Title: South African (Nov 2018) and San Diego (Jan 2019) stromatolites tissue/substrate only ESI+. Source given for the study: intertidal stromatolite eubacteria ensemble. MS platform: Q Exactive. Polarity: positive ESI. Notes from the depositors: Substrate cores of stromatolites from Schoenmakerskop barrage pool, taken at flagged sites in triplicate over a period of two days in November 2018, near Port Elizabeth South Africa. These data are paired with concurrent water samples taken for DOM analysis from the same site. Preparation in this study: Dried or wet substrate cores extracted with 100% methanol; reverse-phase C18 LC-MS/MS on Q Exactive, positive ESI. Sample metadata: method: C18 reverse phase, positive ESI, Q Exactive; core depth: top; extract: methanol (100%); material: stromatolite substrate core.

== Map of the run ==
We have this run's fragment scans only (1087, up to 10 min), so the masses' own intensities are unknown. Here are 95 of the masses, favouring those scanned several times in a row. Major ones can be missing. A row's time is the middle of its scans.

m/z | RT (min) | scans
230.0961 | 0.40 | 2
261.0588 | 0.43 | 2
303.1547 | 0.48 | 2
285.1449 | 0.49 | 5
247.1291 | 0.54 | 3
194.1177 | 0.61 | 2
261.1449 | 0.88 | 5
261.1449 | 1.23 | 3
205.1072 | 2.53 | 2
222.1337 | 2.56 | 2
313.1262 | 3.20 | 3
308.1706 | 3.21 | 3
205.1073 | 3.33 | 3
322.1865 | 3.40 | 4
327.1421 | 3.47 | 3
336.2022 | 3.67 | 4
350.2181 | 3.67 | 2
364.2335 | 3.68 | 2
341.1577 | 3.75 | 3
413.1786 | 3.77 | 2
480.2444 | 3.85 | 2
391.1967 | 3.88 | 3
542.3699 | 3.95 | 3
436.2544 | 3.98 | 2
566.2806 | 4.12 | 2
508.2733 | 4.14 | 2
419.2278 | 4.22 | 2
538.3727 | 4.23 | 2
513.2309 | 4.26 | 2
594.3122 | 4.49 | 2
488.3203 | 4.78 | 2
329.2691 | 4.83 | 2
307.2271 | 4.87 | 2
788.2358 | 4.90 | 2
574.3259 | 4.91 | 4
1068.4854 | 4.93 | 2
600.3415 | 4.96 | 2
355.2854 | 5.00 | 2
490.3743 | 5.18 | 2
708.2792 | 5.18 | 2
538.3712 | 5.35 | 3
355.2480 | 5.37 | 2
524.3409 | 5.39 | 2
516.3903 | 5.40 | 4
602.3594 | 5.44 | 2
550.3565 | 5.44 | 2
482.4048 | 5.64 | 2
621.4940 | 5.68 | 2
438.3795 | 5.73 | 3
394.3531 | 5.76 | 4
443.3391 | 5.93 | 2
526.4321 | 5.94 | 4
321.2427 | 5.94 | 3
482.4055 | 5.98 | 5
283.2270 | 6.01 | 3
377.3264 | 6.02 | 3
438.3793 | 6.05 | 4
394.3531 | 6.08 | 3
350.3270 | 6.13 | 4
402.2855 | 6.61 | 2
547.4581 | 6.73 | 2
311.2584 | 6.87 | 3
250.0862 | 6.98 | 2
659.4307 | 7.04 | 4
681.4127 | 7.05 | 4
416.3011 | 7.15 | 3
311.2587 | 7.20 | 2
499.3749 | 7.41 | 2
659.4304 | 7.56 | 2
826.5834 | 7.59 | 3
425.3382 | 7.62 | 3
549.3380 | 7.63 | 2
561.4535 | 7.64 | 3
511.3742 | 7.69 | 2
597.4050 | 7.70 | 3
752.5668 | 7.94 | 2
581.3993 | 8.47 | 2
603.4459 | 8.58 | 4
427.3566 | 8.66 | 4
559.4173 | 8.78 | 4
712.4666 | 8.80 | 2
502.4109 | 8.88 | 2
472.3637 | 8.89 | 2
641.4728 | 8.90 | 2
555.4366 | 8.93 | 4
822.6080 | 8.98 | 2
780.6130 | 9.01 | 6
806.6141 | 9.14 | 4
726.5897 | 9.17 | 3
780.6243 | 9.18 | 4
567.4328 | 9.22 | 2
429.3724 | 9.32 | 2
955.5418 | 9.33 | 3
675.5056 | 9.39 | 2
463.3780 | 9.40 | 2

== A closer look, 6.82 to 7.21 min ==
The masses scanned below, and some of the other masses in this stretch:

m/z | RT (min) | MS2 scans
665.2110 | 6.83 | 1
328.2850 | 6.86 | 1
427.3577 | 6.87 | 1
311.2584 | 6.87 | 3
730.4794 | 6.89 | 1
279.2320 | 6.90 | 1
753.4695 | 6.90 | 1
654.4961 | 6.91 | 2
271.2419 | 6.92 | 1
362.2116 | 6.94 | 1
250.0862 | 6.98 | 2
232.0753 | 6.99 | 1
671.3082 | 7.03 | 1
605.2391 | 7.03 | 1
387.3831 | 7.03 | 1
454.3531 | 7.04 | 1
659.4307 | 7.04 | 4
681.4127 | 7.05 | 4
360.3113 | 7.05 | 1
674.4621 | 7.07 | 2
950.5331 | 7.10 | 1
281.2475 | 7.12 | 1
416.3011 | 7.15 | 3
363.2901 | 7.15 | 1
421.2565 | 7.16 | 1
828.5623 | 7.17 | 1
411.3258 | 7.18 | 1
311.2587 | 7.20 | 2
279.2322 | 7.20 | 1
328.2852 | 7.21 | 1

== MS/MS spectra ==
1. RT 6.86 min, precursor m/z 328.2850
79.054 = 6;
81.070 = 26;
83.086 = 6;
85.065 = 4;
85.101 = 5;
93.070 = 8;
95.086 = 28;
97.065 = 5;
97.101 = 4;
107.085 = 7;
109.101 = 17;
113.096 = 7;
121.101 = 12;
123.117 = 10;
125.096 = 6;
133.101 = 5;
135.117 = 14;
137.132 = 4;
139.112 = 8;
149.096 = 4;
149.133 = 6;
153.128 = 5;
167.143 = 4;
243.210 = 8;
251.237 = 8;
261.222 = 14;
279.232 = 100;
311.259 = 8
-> A weak lead: FA 18:2;O methyl ester, C19H34O3, [M+NH4]+.
Annotated peaks:
  79.054 C6H7+
  81.070 C6H9+
  83.086 C6H11+
  85.101 C6H13+
  93.070 C7H9+
  95.086 C7H11+
  97.065 C6H9O+
  97.101 C7H13+
  107.085 C8H11+
  109.101 C8H13+
  113.096 C7H13O+
  121.101 C9H13+
  123.117 C9H15+
  125.096 C8H13O+
  133.101 C10H13+
  135.117 C10H15+
  139.112 C9H15O+
  149.096 C10H13O+
  149.133 C11H17+
  153.128 C10H17O+
  243.210 C18H27+
  251.237 C17H31O+ (C2H7NO2 lost)
  261.222 C18H29O+
  279.232 C18H31O2+
  311.259 C19H35O3+ (NH3 lost)

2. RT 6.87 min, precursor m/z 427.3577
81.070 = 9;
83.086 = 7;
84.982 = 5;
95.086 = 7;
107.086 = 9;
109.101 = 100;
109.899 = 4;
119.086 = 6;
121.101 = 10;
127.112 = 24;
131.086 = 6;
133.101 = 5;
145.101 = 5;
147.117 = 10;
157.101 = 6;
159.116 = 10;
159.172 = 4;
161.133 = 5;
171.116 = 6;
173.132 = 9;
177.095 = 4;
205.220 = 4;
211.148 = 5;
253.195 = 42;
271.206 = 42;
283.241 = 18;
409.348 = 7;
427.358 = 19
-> The ion is C29H47O2+.
Annotated peaks:
  81.070 C6H9+
  83.086 C6H11+
  95.086 C7H11+
  107.086 C8H11+
  109.101 C8H13+
  119.086 C9H11+
  121.101 C9H13+
  127.112 C8H15O+
  131.086 C10H11+
  133.101 C10H13+
  145.101 C11H13+
  147.117 C11H15+
  157.101 C12H13+
  159.116 C12H15+
  161.133 C12H17+
  171.116 C13H15+
  173.132 C13H17+
  211.148 C16H19+
  253.195 C19H25+
  271.206 C19H27O+
  283.241 C21H31+
  409.348 C29H45O+ (H2O lost)
  427.358 C29H47O2+ (precursor)

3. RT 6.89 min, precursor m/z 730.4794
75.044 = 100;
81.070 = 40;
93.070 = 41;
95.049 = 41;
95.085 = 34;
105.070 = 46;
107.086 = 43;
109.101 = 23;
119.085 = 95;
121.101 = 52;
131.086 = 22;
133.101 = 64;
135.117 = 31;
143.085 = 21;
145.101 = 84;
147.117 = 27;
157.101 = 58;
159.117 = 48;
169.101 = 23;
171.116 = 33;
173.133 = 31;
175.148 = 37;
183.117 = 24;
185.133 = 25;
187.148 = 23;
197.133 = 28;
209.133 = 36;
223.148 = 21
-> Low-mass fragments fit 173.133 C13H17+, 171.116 C13H15+, 169.101 C13H13+, 159.117 C12H15+, 157.101 C12H13+, 147.117 C11H15+, 145.101 C11H13+, 143.085 C11H11+, 135.117 C10H15+, 133.101 C10H13+, 131.086 C10H11+, 121.101 C9H13+, 119.085 C9H11+, 109.101 C8H13+, 107.086 C8H11+, 105.070 C8H9+, 95.085 C7H11+, 95.049 C6H7O+, 93.070 C7H9+, 81.070 C6H9+, 75.044 C3H7O2+. Ranked ion formulas (unconfirmed): C42H69NO7P+, score 0.18.

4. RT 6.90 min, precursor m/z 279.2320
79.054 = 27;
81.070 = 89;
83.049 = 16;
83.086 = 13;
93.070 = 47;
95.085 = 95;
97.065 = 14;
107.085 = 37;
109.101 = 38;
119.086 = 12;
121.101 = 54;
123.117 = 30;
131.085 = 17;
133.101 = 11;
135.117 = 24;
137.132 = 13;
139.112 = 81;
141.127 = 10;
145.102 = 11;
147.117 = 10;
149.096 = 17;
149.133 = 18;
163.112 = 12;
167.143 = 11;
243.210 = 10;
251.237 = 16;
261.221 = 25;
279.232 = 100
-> The ion is C18H31O2+.
Annotated peaks:
  79.054 C6H7+
  81.070 C6H9+
  83.049 C5H7O+
  83.086 C6H11+
  93.070 C7H9+
  95.085 C7H11+
  97.065 C6H9O+
  107.085 C8H11+
  109.101 C8H13+
  119.086 C9H11+
  121.101 C9H13+
  123.117 C9H15+
  131.085 C10H11+
  133.101 C10H13+
  135.117 C10H15+
  137.132 C10H17+
  139.112 C9H15O+
  141.127 C9H17O+
  145.102 C11H13+
  147.117 C11H15+
  149.096 C10H13O+
  149.133 C11H17+
  163.112 C11H15O+
  167.143 C11H19O+
  243.210 C18H27+ (2 H2O lost)
  251.237 C17H31O+ (CO lost)
  261.221 C18H29O+ (H2O lost)
  279.232 C18H31O2+ (precursor)

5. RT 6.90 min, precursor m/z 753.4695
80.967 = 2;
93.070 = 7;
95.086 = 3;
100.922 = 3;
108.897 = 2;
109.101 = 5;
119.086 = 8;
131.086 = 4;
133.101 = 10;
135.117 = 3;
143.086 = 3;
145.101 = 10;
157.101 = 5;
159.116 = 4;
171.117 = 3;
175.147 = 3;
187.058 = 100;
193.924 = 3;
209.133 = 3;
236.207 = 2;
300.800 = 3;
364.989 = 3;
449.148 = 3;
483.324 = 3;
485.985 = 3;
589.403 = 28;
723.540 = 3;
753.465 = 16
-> Likely formula C46H66O7 ([M+Na]+, ion C46H66NaO7+).
Possible structures for C46H66O7 [M+Na]+ (probability):
  Myxoxanthophyll, CC(C=CC=C(C)C=CC=C(C)C=CC(OC1OC(C)C(O)C(O)C1O)C(C)(C)O)=CC=CC=C(C)C=CC=C(C)C=CC1=C(C)CC(O)CC1(C)C 0.15
  none of these 0.85
Annotated peaks:
  93.070 C7H9+
  109.101 C8H13+
  119.086 C9H11+
  133.101 C10H13+
  145.101 C11H13+
  157.101 C12H13+
  187.058 C6H12NaO5+
  589.403 C40H54NaO2+
  753.465 C46H66NaO7+ (precursor)

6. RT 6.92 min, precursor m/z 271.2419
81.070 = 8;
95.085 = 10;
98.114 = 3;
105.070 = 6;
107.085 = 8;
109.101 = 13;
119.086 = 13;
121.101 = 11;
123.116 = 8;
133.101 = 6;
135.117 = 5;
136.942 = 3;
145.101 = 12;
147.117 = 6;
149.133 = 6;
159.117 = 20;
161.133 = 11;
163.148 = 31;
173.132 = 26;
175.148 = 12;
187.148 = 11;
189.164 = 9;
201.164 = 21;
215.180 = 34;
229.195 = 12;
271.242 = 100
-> The ion is C20H31+.
Annotated peaks:
  81.070 C6H9+
  95.085 C7H11+
  105.070 C8H9+
  107.085 C8H11+
  109.101 C8H13+
  119.086 C9H11+
  121.101 C9H13+
  123.116 C9H15+
  133.101 C10H13+
  135.117 C10H15+
  145.101 C11H13+
  147.117 C11H15+
  149.133 C11H17+
  159.117 C12H15+
  161.133 C12H17+
  163.148 C12H19+
  173.132 C13H17+ (C7H14 lost)
  175.148 C13H19+ (C7H12 lost)
  187.148 C14H19+ (C6H12 lost)
  189.164 C14H21+ (C6H10 lost)
  201.164 C15H21+ (C5H10 lost)
  215.180 C16H23+ (C4H8 lost)
  229.195 C17H25+ (C3H6 lost)
  271.242 C20H31+ (precursor)

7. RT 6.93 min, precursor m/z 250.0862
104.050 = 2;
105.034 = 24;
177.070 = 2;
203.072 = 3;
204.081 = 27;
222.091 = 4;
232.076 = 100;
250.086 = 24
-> The ion is C16H12NO2+.
Annotated peaks:
  105.034 C7H5O+
  204.081 C15H10N+ (CH2O2 lost)
  232.076 C16H10NO+ (H2O lost)
  250.086 C16H12NO2+ (precursor)

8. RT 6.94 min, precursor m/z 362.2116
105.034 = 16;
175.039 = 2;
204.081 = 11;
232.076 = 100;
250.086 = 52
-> Neutral formula C24H27NO2 ([M+H]+); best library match Octocrylene, SMILES CCCCC(CC)COC(=O)C(C#N)=C(c1ccccc1)c1ccccc1.
Annotated peaks:
  105.034 C7H5O+
  204.081 C15H10N+
  232.076 C16H10NO+
  250.086 C16H12NO2+

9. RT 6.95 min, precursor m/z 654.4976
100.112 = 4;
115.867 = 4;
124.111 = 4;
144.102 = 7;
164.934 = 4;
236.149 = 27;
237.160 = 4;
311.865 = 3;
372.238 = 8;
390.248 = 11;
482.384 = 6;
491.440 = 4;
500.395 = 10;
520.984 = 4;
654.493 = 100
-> Low-mass fragments fit 144.102 C7H14NO2+, 100.112 C6H14N+. Ranked ion formulas (unconfirmed): C37H68NO8+, score 0.10.

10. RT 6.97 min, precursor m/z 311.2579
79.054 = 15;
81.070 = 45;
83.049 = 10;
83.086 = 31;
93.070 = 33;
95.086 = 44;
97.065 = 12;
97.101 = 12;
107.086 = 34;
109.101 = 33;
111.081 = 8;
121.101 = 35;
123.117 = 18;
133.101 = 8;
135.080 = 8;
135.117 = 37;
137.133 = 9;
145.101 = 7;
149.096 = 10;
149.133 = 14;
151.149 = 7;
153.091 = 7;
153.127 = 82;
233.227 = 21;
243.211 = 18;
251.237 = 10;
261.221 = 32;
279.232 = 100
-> Comes out with scan 1, and together they fit one molecule, C19H34O3, as [M+NH4]+ there and [M+H]+ here. Likely the lipid FA 18:2;O methyl ester (C19H34O3, [M+H]+).
Annotated peaks:
  79.054 C6H7+
  81.070 C6H9+
  83.049 C5H7O+
  83.086 C6H11+
  93.070 C7H9+
  95.086 C7H11+
  97.065 C6H9O+
  97.101 C7H13+
  107.086 C8H11+
  109.101 C8H13+
  111.081 C7H11O+
  121.101 C9H13+
  123.117 C9H15+
  133.101 C10H13+
  135.080 C9H11O+
  135.117 C10H15+
  137.133 C10H17+
  145.101 C11H13+
  149.096 C10H13O+
  149.133 C11H17+
  151.149 C11H19+
  153.091 C9H13O2+
  153.127 C10H17O+
  233.227 C17H29+ (C2H6O3 lost)
  243.211 C18H27+
  251.237 C17H31O+ (C2H4O2 lost)
  261.221 C18H29O+
  279.232 C18H31O2+ (CH4O lost)

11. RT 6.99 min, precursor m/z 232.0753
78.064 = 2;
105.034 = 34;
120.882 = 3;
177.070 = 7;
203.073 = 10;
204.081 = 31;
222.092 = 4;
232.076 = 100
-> Likely 2-Cyano-3,3-diphenylacrylic acid, N#CC(C(=O)O)=C(c1ccccc1)c1ccccc1 (C16H11NO2, [M+H-H2O]+).
Possible structures for C16H11NO2 [M+H-H2O]+ (probability):
  2-Cyano-3,3-diphenylacrylic acid, N#CC(C(=O)O)=C(c1ccccc1)c1ccccc1 0.80
  none of these 0.20
Annotated peaks:
  105.034 C7H5O+
  177.070 C14H9+ (C2HNO lost)
  203.073 C15H9N+•
  204.081 C15H10N+ (CO lost)
  232.076 C16H10NO+ (precursor)

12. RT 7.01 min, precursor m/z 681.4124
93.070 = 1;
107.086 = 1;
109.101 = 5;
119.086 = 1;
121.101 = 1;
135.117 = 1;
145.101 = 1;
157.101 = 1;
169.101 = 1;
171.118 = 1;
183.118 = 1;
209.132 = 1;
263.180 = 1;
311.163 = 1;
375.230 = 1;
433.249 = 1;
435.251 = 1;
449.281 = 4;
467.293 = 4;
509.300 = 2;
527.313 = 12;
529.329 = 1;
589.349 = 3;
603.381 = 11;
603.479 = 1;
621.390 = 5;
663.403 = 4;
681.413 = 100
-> [M+Na]+ of C42H58O6; best candidate, uncertain: Fucoxanthin, CC(=O)OC1CC(C)(C)C(=C=CC(C)=CC=CC(C)=CC=CC=C(C)C=CC=C(C)C(=O)CC23OC2(C)CC(O)CC3(C)C)C(C)(O)C1.
Possible structures for C42H58O6 [M+Na]+ (probability):
  Fucoxanthin, CC(=O)OC1CC(C)(C)C(=C=CC(C)=CC=CC(C)=CC=CC=C(C)C=CC=C(C)C(=O)CC23OC2(C)CC(O)CC3(C)C)C(C)(O)C1 0.56
  none of these 0.44
Annotated peaks:
  93.070 C7H9+
  107.086 C8H11+
  109.101 C8H13+
  119.086 C9H11+
  121.101 C9H13+
  135.117 C10H15+
  145.101 C11H13+
  157.101 C12H13+
  169.101 C13H13+
  171.118 C13H15+
  183.118 C14H15+
  209.132 C16H17+
  263.180 C20H23+
  375.230 C24H32NaO2+
  433.249 C30H34NaO+
  449.281 C31H38NaO+
  509.300 C33H42NaO3+
  529.329 C33H46NaO4+
  589.349 C35H50NaO6+ (C7H8 lost)
  621.390 C40H54NaO4+ (C2H4O2 lost)
  663.403 C42H56NaO5+ (H2O lost)
  681.413 C42H58NaO6+ (precursor)

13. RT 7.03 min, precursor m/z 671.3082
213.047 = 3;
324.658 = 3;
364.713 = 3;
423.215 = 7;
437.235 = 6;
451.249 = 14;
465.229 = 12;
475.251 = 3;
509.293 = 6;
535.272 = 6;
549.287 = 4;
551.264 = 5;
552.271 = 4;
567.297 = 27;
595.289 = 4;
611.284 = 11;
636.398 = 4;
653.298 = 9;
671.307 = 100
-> Mass differences fit H2O to 653.298. Ranked ion formulas (unconfirmed): C37H43N4O8+, score 0.17; C37H51O7S2+, score 0.10.

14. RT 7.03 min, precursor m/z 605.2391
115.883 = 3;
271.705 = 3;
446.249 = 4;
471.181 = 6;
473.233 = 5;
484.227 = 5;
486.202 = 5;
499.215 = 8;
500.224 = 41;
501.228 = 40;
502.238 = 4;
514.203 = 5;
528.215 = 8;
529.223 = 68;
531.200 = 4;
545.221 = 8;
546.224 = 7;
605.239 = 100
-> [M+H]+ of C35H32N4O6; best candidate, uncertain: C=Cc1c(C)c2cc3nc(c4c5[nH]c(cc6nc(cc1[nH]2)C(C)=C6CC)c(C)c5C(=O)C4(O)C(=O)OC)C(C=CC(=O)O)=C3C.
Possible structures for C35H32N4O6 [M+H]+ (probability):
  C=Cc1c(C)c2cc3nc(c4c5[nH]c(cc6nc(cc1[nH]2)C(C)=C6CC)c(C)c5C(=O)C4(O)C(=O)OC)C(C=CC(=O)O)=C3C 0.55
  none of these 0.45
Annotated peaks:
  446.249 C32H32NO+
  484.227 C34H30NO2+
  486.202 C28H28N3O5+
  500.224 C34H30NO3+
  502.238 C34H32NO3+
  514.203 C34H28NO4+ (CH5N3O2 lost)
  529.223 C33H29N4O3+ (C2H4O3 lost)
  605.239 C35H33N4O6+ (precursor)

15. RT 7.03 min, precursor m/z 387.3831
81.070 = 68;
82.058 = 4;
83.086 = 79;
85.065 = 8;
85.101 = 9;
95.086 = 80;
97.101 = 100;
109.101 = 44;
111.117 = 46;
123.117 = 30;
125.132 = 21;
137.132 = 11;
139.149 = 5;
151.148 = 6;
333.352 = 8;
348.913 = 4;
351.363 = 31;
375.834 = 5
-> Likely formula C24H50O3 ([M+H]+, ion C24H51O3+).
Possible structures for C24H50O3 [M+H]+ (probability):
  tetracosane-1,6,24-triol, OCCCCCCCCCCCCCCCCCCC(O)CCCCCO 0.07
  OCCCCCCCCCCCCCCCCCCCCCCC(O)CO (in silico) 0.03
  none of these 0.90
Annotated peaks:
  81.070 C6H9+
  83.086 C6H11+
  85.065 C5H9O+
  85.101 C6H13+
  95.086 C7H11+
  97.101 C7H13+
  109.101 C8H13+
  111.117 C8H15+
  123.117 C9H15+
  125.132 C9H17+
  137.132 C10H17+
  139.149 C10H19+
  151.148 C11H19+
  333.352 C24H45+ (3 H2O lost)
  351.363 C24H47O+ (2 H2O lost)

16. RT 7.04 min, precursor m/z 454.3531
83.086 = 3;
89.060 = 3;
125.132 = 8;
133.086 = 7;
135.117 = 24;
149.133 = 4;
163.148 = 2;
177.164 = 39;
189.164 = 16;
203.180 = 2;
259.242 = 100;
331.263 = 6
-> The ion is C26H48NO5+.
Annotated peaks:
  125.132 C9H17+
  135.117 C10H15+
  177.164 C13H21+
  189.164 C14H21+
  259.242 C19H31+

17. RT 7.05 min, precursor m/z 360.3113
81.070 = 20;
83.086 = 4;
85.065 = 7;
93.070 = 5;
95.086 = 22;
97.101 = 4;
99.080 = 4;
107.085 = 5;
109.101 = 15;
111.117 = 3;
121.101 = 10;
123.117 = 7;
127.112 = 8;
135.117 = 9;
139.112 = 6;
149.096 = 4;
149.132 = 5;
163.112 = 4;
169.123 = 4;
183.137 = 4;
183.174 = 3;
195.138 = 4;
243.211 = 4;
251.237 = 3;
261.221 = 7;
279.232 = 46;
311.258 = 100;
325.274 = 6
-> Likely formula C20H38O4 ([M+NH4]+, ion C20H42NO4+).
Annotated peaks:
  81.070 C6H9+
  83.086 C6H11+
  85.065 C5H9O+
  93.070 C7H9+
  95.086 C7H11+
  107.085 C8H11+
  109.101 C8H13+
  121.101 C9H13+
  123.117 C9H15+
  127.112 C8H15O+
  135.117 C10H15+
  139.112 C9H15O+
  149.096 C10H13O+
  149.132 C11H17+
  169.123 C10H17O2+
  183.137 C11H19O2+
  243.211 C18H27+
  261.221 C18H29O+
  279.232 C18H31O2+
  311.258 C19H35O3+
  325.274 C20H37O3+ (H2O + NH3 lost)

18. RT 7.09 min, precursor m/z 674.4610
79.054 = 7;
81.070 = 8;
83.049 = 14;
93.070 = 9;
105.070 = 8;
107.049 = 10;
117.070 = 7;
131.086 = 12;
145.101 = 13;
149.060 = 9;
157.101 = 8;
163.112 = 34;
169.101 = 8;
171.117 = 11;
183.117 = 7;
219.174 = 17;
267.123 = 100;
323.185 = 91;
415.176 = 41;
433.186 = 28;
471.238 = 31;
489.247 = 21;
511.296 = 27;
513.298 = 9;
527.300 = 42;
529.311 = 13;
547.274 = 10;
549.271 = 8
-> Likely CC(C)(C)c1cc(CCC(=O)OCC(CO)(CO)COC(=O)CCc2cc(C(C)(C)C)c(O)c(C(C)(C)C)c2)cc(C(C)(C)C)c1O (C39H60O8, [M+NH4]+).
Possible structures for C39H60O8 [M+NH4]+ (probability):
  CC(C)(C)c1cc(CCC(=O)OCC(CO)(CO)COC(=O)CCc2cc(C(C)(C)C)c(O)c(C(C)(C)C)c2)cc(C(C)(C)C)c1O 0.73
  none of these 0.27
Annotated peaks:
  79.054 C6H7+
  81.070 C6H9+
  83.049 C5H7O+
  93.070 C7H9+
  105.070 C8H9+
  107.049 C7H7O+ hydroxybenzyl
  117.070 C9H9+
  131.086 C10H11+
  145.101 C11H13+
  149.060 C9H9O2+
  157.101 C12H13+
  163.112 C11H15O+
  169.101 C13H13+
  171.117 C13H15+
  183.117 C14H15+
  219.174 C15H23O+
  267.123 C14H19O5+
  323.185 C18H27O5+
  433.186 C23H29O8+
  489.247 C27H37O8+

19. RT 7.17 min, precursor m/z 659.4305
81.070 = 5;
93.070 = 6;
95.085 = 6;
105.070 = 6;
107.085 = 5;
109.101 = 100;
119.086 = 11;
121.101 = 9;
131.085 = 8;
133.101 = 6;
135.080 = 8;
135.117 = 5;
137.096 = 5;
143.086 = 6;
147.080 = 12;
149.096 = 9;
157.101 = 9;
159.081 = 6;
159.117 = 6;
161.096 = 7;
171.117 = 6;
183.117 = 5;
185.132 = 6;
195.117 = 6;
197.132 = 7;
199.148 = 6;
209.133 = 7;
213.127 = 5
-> Elutes with scan 12, and the two masses fit one molecule, C42H58O6, as [M+Na]+ there and [M+H]+ here. [M+H]+, C42H58O6, CC(=O)OC1CC(C)(C)C(=C=CC(C)=CC=CC(C)=CC=CC=C(C)C=CC=C(C)C(=O)CC23OC2(C)CC(O)CC3(C)C)C(C)(O)C1, Fucoxanthin [level 2].
Annotated peaks:
  81.070 C6H9+
  93.070 C7H9+
  95.085 C7H11+
  105.070 C8H9+
  107.085 C8H11+
  109.101 C8H13+
  119.086 C9H11+
  121.101 C9H13+
  131.085 C10H11+
  133.101 C10H13+
  135.080 C9H11O+
  137.096 C9H13O+
  143.086 C11H11+
  147.080 C10H11O+
  149.096 C10H13O+
  157.101 C12H13+
  159.081 C11H11O+
  159.117 C12H15+
  161.096 C11H13O+
  171.117 C13H15+
  183.117 C14H15+
  185.132 C14H17+
  195.117 C15H15+
  197.132 C15H17+
  199.148 C15H19+
  209.133 C16H17+
  213.127 C15H17O+

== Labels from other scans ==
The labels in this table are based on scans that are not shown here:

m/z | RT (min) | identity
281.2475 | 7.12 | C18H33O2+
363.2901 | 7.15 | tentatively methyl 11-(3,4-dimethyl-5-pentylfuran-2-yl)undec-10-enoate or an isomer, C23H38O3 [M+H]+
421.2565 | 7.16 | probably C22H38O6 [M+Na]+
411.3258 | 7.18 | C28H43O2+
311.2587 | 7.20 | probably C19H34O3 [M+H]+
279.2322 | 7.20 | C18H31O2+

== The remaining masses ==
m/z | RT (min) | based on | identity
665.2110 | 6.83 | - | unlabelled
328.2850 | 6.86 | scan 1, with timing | probably [M+NH4]+ of the molecule that gives 311.2584 (likely FA 18:2;O methyl ester)
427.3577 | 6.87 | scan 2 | C29H47O2+
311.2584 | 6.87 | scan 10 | likely FA 18:2;O methyl ester, C19H34O3 [M+H]+
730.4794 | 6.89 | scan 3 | unlabelled
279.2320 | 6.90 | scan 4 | C18H31O2+
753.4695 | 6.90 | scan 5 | probably C46H66O7 [M+Na]+
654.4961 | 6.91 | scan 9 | unlabelled
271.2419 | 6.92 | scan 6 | C20H31+
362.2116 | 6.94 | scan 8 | putatively Octocrylene, C24H27NO2 [M+H]+, usually a lab contaminant
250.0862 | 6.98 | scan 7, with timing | probably [M+H]+ of the molecule that gives 232.0753 (likely 2-Cyano-3,3-diphenylacrylic acid)
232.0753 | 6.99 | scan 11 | likely 2-Cyano-3,3-diphenylacrylic acid, C16H11NO2 [M+H-H2O]+
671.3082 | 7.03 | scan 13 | unlabelled
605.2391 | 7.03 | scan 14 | tentatively C=Cc1c(C)c2cc3nc(c4c5[nH]c(cc6nc(cc1[nH]2)C(C)=C6CC)c(C)c5C(=O)C4(O)C(=O)OC)C(C=CC(=O)O)=C3C, C35H32N4O6 [M+H]+
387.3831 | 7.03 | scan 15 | probably C24H50O3 [M+H]+
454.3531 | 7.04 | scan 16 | C26H48NO5+
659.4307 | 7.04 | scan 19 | putatively Fucoxanthin, C42H58O6 [M+H]+
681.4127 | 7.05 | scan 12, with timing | probably [M+Na]+ of the molecule that gives 659.4307 (putatively Fucoxanthin)
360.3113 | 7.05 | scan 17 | probably C20H38O4 [M+NH4]+
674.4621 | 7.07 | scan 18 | likely CC(C)(C)c1cc(CCC(=O)OCC(CO)(CO)COC(=O)CCc2cc(C(C)(C)C)c(O)c(C(C)(C)C)c2)cc(C(C)(C)C)c1O, C39H60O8 [M+NH4]+, usually a lab contaminant
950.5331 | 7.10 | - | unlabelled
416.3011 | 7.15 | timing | probably [M+NH4]+ of the molecule that gives 421.2565 (C22H38O6)
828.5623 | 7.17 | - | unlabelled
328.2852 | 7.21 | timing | probably [M+NH4]+ of the molecule that gives 311.2587 (C19H34O3)

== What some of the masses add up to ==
- At 6.87 min, 2 masses probably come from one molecule, likely FA 18:2;O methyl ester (C19H34O3): 311.2584 [M+H]+ and 328.2850 [M+NH4]+.
- At 6.99 min, 2 masses probably come from one molecule, likely 2-Cyano-3,3-diphenylacrylic acid (C16H11NO2): 232.0753 [M+H-H2O]+ and 250.0862 [M+H]+.
- At 7.04 min, 2 masses probably come from one molecule, putatively Fucoxanthin (C42H58O6): 659.4307 [M+H]+ and 681.4127 [M+Na]+.
- At 7.16 min, 2 masses probably come from one molecule, C22H38O6: 421.2565 [M+Na]+ and 416.3011 [M+NH4]+.
- At 7.20 min, 2 masses probably come from one molecule, C19H34O3: 311.2587 [M+H]+ and 328.2852 [M+NH4]+.